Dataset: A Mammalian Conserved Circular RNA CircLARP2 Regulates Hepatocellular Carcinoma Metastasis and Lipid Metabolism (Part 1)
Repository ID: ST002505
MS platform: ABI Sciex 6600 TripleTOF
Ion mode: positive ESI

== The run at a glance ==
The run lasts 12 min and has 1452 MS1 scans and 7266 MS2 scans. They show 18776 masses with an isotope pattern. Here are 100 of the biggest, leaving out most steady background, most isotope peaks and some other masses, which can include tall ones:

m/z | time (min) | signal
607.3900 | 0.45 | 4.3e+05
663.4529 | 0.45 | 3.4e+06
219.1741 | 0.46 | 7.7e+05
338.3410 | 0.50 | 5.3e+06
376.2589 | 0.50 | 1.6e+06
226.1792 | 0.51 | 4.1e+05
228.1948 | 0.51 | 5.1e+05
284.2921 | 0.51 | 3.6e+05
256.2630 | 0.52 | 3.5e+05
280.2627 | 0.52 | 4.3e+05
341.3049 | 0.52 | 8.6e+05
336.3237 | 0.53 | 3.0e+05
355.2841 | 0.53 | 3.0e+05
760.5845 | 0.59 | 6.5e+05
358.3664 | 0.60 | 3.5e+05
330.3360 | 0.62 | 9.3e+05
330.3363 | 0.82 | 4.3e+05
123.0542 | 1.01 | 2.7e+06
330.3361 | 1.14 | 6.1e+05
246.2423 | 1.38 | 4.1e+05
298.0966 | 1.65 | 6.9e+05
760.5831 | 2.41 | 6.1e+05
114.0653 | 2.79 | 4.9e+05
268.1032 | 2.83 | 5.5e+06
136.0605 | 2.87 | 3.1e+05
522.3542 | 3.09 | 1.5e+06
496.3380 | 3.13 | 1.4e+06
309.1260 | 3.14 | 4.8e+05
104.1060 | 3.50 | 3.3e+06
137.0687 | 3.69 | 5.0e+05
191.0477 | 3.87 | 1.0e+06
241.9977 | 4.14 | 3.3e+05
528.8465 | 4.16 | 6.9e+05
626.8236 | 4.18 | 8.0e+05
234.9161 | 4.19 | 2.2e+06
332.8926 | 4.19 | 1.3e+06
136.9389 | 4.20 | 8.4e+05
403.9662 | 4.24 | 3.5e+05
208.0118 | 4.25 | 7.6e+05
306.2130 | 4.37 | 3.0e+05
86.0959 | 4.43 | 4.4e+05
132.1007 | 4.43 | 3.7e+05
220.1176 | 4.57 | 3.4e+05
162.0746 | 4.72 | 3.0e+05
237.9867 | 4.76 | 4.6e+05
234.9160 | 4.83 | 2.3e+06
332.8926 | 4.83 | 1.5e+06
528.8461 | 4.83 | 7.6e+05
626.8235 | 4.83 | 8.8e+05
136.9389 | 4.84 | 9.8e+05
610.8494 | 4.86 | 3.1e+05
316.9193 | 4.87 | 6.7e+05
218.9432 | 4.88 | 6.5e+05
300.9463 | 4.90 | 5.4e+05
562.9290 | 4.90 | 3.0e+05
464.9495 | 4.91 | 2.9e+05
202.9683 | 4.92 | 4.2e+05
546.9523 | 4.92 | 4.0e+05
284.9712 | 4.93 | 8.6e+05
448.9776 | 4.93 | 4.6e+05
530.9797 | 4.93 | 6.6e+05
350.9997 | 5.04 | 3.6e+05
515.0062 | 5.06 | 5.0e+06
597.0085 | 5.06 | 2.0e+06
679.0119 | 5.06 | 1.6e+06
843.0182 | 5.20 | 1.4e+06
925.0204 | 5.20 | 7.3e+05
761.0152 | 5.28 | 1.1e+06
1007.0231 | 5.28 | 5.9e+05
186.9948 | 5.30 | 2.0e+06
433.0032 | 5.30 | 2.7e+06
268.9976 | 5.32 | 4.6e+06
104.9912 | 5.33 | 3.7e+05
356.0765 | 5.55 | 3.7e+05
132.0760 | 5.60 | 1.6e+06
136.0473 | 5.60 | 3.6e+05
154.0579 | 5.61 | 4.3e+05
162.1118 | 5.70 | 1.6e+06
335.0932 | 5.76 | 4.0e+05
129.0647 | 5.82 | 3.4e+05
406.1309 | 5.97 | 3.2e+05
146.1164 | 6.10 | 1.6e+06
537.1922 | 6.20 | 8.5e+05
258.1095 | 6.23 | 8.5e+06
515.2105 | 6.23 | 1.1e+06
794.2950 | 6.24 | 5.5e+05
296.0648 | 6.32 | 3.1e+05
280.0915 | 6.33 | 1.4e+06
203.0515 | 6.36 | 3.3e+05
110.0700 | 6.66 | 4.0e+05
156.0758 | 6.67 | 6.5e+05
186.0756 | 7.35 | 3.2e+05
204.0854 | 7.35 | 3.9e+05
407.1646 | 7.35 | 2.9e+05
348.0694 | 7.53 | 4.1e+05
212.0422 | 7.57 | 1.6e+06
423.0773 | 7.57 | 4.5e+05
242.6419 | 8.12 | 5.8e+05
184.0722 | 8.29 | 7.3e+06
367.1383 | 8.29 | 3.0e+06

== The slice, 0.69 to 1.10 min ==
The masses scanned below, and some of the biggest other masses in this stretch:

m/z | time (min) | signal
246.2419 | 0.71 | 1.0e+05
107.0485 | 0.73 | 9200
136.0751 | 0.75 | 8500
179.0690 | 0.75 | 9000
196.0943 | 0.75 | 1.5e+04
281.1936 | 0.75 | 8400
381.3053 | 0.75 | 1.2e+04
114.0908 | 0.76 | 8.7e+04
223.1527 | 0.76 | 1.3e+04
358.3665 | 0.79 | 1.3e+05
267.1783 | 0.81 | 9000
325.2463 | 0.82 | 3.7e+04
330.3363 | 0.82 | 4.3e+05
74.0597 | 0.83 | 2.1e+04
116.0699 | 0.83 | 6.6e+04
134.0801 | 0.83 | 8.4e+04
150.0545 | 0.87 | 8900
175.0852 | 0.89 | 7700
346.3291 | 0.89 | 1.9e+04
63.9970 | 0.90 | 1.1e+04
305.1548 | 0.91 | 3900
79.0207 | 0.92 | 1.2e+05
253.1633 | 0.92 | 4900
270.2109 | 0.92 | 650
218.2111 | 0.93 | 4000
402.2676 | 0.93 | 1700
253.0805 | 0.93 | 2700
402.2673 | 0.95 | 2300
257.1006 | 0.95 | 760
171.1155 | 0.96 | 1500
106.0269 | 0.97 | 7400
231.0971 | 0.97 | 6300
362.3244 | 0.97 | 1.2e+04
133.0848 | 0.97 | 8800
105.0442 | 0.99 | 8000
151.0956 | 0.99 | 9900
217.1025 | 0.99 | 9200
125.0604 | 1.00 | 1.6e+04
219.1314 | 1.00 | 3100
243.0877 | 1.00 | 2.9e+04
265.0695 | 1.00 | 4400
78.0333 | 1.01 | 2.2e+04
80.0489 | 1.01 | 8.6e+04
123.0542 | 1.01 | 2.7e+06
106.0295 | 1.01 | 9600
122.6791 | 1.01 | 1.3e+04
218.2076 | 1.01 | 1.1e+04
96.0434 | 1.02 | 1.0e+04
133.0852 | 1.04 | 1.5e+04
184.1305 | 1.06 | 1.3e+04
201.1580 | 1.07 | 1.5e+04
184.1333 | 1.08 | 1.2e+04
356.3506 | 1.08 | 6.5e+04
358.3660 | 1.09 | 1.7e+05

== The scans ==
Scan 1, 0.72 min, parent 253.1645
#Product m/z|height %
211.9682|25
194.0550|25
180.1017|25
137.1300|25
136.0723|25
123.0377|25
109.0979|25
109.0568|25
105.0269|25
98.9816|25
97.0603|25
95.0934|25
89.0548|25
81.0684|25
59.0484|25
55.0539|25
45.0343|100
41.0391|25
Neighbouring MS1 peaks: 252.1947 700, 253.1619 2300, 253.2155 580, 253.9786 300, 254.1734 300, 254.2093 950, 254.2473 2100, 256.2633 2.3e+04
Best ion formula, uncertain: C11H25O6+. This spectrum alone may not be enough to confirm it. Some main peaks are unassigned, so the spectrum may be mixed.

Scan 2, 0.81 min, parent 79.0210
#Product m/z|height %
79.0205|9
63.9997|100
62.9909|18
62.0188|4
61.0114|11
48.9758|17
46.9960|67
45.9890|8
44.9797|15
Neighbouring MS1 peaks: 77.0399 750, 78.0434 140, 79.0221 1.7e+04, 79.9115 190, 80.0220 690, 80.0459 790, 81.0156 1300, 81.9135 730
Composition C2H7OS+; not identified further. Some main peaks are unassigned, so the spectrum may be mixed.

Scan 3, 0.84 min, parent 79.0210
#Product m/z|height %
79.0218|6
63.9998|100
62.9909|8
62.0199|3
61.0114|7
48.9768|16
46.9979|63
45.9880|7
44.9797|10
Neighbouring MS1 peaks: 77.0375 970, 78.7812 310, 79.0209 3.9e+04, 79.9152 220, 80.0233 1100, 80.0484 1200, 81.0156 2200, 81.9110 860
Best ion formula, uncertain: C2H7OS+. This scan alone may not settle the call. Some main peaks are unassigned, so the spectrum may be mixed.

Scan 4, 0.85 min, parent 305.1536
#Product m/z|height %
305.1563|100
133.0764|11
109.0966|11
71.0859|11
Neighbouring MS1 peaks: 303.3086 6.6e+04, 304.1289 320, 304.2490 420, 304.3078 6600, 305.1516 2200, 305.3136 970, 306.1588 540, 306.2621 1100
Best ion formula, uncertain: C12H26NaO7+. Another ion of the same compound would help confirm this. The spectrum may be mixed.

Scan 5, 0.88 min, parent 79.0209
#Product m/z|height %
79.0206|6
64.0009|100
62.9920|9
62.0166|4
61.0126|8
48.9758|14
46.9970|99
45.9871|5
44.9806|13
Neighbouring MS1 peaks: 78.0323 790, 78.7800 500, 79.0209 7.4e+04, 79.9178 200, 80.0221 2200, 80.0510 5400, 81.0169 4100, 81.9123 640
Best ion formula, uncertain: C2H7OS+. This scan alone may not settle the call. Some main peaks are unassigned, so the spectrum may be mixed.

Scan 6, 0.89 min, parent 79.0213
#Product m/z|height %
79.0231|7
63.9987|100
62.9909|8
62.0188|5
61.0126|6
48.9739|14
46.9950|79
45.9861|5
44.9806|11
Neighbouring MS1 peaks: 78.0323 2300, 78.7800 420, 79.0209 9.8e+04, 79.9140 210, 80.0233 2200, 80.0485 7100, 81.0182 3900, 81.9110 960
Composition C2H7OS+; not identified further. Estimated probability 0.93.
Assigned peaks:
  62.9909 CH3OS+ (CH4 lost)
  48.9739 HOS+ (C2H6 lost)
  46.9950 CH3S+ (CH4O lost)
  44.9806 CHS+

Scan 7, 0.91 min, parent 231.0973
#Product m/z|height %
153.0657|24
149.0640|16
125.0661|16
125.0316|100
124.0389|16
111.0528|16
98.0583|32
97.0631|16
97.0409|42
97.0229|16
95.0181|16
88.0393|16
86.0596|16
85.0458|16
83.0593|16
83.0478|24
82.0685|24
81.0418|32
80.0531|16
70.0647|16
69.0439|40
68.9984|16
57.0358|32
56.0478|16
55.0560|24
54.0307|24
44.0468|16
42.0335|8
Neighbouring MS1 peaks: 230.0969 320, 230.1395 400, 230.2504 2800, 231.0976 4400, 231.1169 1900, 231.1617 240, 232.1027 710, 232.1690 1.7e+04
Neutral losses: C6H10O5 to 69.0439. Small ions: 97.0409 C4H5N2O+, 88.0393 C3H6NO2+, 86.0596 C4H8NO+, 70.0647 C4H8N+, 69.0439 C3H5N2+, 42.0335 C2H4N+. Commonly read as 70.0647 (proline immonium), though other structures fit. Tentative formulas, best first: C9H15N2O5+ 0.11. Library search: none.

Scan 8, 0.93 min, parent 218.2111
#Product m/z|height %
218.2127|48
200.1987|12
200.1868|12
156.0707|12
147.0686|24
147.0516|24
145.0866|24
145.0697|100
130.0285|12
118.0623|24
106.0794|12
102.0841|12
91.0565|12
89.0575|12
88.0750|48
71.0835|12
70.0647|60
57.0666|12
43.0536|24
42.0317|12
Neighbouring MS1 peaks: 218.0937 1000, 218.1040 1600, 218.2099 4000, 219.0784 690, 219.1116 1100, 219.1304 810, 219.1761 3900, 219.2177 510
Best ion formula, uncertain: C12H28NO2+. Some main peaks are unassigned, so the spectrum may be mixed.

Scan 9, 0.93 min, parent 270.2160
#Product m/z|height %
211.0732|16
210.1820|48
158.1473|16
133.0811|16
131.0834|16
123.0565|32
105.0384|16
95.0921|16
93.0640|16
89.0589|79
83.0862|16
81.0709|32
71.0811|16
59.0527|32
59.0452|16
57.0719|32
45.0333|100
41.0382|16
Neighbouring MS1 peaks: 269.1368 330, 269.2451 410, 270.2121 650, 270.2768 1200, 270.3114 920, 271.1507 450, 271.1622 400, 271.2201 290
Small ions: 89.0589 C4H9O2+, 83.0862 C6H11+, 45.0333 C2H5O+, 41.0382 C3H5+. Commonly read as 89.0589 (polyethylene glycol unit), though other structures fit. No confident formula. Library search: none.

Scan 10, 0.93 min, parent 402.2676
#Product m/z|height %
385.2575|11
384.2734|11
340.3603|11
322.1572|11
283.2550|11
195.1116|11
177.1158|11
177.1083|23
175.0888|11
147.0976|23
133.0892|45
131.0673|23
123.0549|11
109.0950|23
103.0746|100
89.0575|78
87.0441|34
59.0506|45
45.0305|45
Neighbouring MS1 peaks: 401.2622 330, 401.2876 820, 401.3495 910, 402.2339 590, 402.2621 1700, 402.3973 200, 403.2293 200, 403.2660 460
Best ion formula, uncertain: C17H40NO9+. This scan alone may not settle the call.

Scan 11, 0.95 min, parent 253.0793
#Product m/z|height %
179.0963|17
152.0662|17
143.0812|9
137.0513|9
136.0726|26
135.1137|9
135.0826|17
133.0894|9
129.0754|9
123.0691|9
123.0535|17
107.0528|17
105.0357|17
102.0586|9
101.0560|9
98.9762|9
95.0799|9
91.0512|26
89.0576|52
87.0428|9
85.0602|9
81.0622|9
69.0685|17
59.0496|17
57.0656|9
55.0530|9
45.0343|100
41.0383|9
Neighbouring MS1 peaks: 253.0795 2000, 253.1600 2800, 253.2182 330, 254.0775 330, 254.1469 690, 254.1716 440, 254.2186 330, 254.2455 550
Small ions: 87.0428 C4H7O2+, 69.0685 C5H9+, 59.0496 C3H7O+, 55.0530 C4H7+, 45.0343 C2H5O+, 41.0383 C3H5+. No confident formula. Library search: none. The spectrum may be mixed.

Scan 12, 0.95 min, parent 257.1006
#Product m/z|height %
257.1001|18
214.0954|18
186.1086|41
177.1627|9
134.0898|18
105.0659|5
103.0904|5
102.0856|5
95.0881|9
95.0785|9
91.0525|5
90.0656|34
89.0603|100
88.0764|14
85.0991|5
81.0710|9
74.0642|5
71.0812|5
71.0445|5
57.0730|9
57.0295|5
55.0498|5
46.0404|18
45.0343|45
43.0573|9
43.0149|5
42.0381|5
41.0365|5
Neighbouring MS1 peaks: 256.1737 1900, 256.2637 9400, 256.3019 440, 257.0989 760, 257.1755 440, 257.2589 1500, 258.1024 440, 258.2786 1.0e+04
Small ions: 89.0603 C4H9O2+, 88.0764 C4H10NO+, 81.0710 C6H9+, 45.0343 C2H5O+. Commonly read as 89.0603 (polyethylene glycol unit), though other structures fit. No confident formula. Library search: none. The spectrum may be mixed.

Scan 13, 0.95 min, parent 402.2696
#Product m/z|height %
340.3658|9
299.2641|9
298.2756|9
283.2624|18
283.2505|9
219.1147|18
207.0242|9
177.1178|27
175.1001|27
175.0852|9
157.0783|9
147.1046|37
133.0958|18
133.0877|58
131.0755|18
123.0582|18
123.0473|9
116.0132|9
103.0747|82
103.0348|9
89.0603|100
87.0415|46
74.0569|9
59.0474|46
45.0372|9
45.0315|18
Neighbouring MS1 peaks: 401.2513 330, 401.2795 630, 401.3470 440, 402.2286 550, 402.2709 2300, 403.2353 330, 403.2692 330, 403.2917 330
Best ion formula, uncertain: C17H40NO9+. Estimated probability 0.74.
Assigned peaks:
  103.0747 C5H11O2+
  89.0603 C4H9O2+

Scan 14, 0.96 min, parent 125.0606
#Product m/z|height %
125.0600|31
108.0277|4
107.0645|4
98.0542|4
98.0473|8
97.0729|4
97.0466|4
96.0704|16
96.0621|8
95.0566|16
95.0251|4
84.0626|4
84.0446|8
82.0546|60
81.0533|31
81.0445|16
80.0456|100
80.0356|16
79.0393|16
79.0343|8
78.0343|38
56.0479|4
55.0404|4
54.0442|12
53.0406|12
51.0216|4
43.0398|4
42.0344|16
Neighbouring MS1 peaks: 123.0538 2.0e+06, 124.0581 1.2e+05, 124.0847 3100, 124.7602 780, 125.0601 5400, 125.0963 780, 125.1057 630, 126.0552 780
Best ion formula, uncertain: C6H7N2O+. The selected precursor is its M+2 isotope peak. The spectrum may be mixed.

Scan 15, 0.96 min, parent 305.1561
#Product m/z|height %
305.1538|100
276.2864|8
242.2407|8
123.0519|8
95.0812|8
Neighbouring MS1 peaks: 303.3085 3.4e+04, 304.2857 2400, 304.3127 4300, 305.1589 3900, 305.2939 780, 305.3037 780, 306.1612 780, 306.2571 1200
Composition C12H26NaO7+; not identified further. Another ion of the same compound would help confirm this.

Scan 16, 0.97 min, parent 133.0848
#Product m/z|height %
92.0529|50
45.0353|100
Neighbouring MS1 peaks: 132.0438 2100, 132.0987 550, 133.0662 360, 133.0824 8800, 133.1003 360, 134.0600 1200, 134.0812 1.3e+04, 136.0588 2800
Composition C6H13O3+; not identified further. This scan alone may not settle the call. Some main peaks are unassigned, so the spectrum may be mixed.

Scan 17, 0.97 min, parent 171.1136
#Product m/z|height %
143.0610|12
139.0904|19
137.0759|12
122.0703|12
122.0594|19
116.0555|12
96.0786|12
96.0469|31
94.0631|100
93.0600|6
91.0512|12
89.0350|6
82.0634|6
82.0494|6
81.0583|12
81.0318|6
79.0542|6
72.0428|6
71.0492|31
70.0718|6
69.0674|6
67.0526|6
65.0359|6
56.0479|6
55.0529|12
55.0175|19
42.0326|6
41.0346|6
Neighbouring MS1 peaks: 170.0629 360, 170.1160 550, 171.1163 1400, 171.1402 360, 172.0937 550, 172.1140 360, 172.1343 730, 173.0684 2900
Small ions: 79.0542 C6H7+, 55.0529 C4H7+, 55.0175 C3H3O+. No confident formula. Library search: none.

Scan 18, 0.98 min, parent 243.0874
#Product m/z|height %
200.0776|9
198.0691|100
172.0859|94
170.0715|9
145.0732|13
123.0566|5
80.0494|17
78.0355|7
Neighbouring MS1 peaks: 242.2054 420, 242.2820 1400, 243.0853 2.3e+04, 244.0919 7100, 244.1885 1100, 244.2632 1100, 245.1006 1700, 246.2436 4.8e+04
Level 2: lumichrome | C12H10N4O2 | [M+H]+ | c1(=O)[nH]c(=O)c2nc3cc(C)c(C)cc3nc2[nH]1.
Assigned peaks:
  172.0859 C10H10N3+ (C2HNO2 lost)
  170.0715 C10H8N3+ (C2H3NO2 lost)

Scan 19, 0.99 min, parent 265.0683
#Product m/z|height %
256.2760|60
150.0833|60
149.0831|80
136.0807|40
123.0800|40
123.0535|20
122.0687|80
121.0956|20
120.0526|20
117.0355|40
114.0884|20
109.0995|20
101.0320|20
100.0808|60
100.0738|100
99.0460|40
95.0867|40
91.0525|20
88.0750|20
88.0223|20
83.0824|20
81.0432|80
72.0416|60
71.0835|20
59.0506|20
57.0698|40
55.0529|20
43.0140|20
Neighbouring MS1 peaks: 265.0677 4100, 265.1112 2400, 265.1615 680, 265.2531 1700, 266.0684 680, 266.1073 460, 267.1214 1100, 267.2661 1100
Appears at about the same time as scan 18, and together they fit one molecule, C12H10N4O2, as [M+H]+ there and [M+Na]+ here. So this ion is probably C12H10N4NaO2+.

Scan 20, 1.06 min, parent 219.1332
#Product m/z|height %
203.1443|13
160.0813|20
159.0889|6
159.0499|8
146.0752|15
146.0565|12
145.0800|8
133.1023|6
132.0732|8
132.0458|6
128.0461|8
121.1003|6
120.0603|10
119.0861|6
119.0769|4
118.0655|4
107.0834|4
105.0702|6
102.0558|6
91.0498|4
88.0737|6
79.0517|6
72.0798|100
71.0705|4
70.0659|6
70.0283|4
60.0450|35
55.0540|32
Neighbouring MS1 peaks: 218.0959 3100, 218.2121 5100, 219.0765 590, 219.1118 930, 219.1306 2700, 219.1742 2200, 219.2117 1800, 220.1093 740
Small ions: 102.0558 C4H8NO2+, 72.0798 C4H10N+, 70.0659 C4H8N+, 60.0450 C2H6NO+, 55.0540 C4H7+. Tentative formulas, best first: C9H19N2O4+ 0.24. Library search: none. The spectrum may be mixed.

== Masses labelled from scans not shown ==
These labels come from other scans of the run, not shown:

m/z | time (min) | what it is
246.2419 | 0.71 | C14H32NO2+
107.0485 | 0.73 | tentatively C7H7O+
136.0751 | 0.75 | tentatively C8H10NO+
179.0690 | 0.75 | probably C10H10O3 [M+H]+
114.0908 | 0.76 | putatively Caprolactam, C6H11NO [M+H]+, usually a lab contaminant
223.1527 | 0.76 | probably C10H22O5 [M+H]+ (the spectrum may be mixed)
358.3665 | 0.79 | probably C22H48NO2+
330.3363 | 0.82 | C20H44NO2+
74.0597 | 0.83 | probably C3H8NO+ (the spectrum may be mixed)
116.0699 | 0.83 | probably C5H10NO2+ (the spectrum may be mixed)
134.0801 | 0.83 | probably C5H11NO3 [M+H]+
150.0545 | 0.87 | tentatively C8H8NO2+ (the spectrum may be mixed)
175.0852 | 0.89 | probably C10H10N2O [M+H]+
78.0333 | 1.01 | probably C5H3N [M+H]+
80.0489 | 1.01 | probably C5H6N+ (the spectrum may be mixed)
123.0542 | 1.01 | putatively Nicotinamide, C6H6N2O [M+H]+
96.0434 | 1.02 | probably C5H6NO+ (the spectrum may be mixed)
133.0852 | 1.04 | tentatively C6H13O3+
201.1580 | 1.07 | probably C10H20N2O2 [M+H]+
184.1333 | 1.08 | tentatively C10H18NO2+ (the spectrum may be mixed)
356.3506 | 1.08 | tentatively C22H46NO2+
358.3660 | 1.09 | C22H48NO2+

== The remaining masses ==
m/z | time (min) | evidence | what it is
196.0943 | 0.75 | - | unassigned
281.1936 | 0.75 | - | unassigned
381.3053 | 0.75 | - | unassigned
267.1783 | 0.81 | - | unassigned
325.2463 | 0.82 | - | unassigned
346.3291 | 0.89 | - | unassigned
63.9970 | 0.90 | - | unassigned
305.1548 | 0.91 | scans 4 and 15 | tentatively C12H26NaO7+ (the spectrum may be mixed)
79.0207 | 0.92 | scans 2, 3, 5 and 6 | probably C2H7OS+ (the spectrum may be mixed)
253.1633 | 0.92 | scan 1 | tentatively C11H25O6+ (the spectrum may be mixed)
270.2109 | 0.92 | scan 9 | unassigned
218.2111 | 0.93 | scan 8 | tentatively C12H28NO2+ (the spectrum may be mixed)
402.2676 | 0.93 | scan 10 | tentatively C17H40NO9+
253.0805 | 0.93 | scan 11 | unassigned
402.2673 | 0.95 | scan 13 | tentatively C17H40NO9+
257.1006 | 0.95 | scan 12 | unassigned
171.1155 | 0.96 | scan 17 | unassigned
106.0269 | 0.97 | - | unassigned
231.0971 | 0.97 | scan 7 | unassigned
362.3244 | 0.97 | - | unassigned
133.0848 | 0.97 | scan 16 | probably C6H13O3+ (the spectrum may be mixed)
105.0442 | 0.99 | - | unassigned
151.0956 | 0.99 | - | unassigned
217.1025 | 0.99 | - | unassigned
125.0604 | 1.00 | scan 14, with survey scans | probably an isotope peak of 123.0542
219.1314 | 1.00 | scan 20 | unassigned
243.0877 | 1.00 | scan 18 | putatively lumichrome, C12H10N4O2 [M+H]+
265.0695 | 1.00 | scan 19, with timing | probably [M+Na]+ of the molecule that gives 243.0877 (putatively lumichrome)
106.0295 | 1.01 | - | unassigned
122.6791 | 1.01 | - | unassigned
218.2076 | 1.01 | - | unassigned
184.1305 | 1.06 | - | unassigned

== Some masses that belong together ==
- At 1.00 min, 2 masses probably come from one molecule, putatively lumichrome (C12H10N4O2): 243.0877 [M+H]+ and 265.0695 [M+Na]+.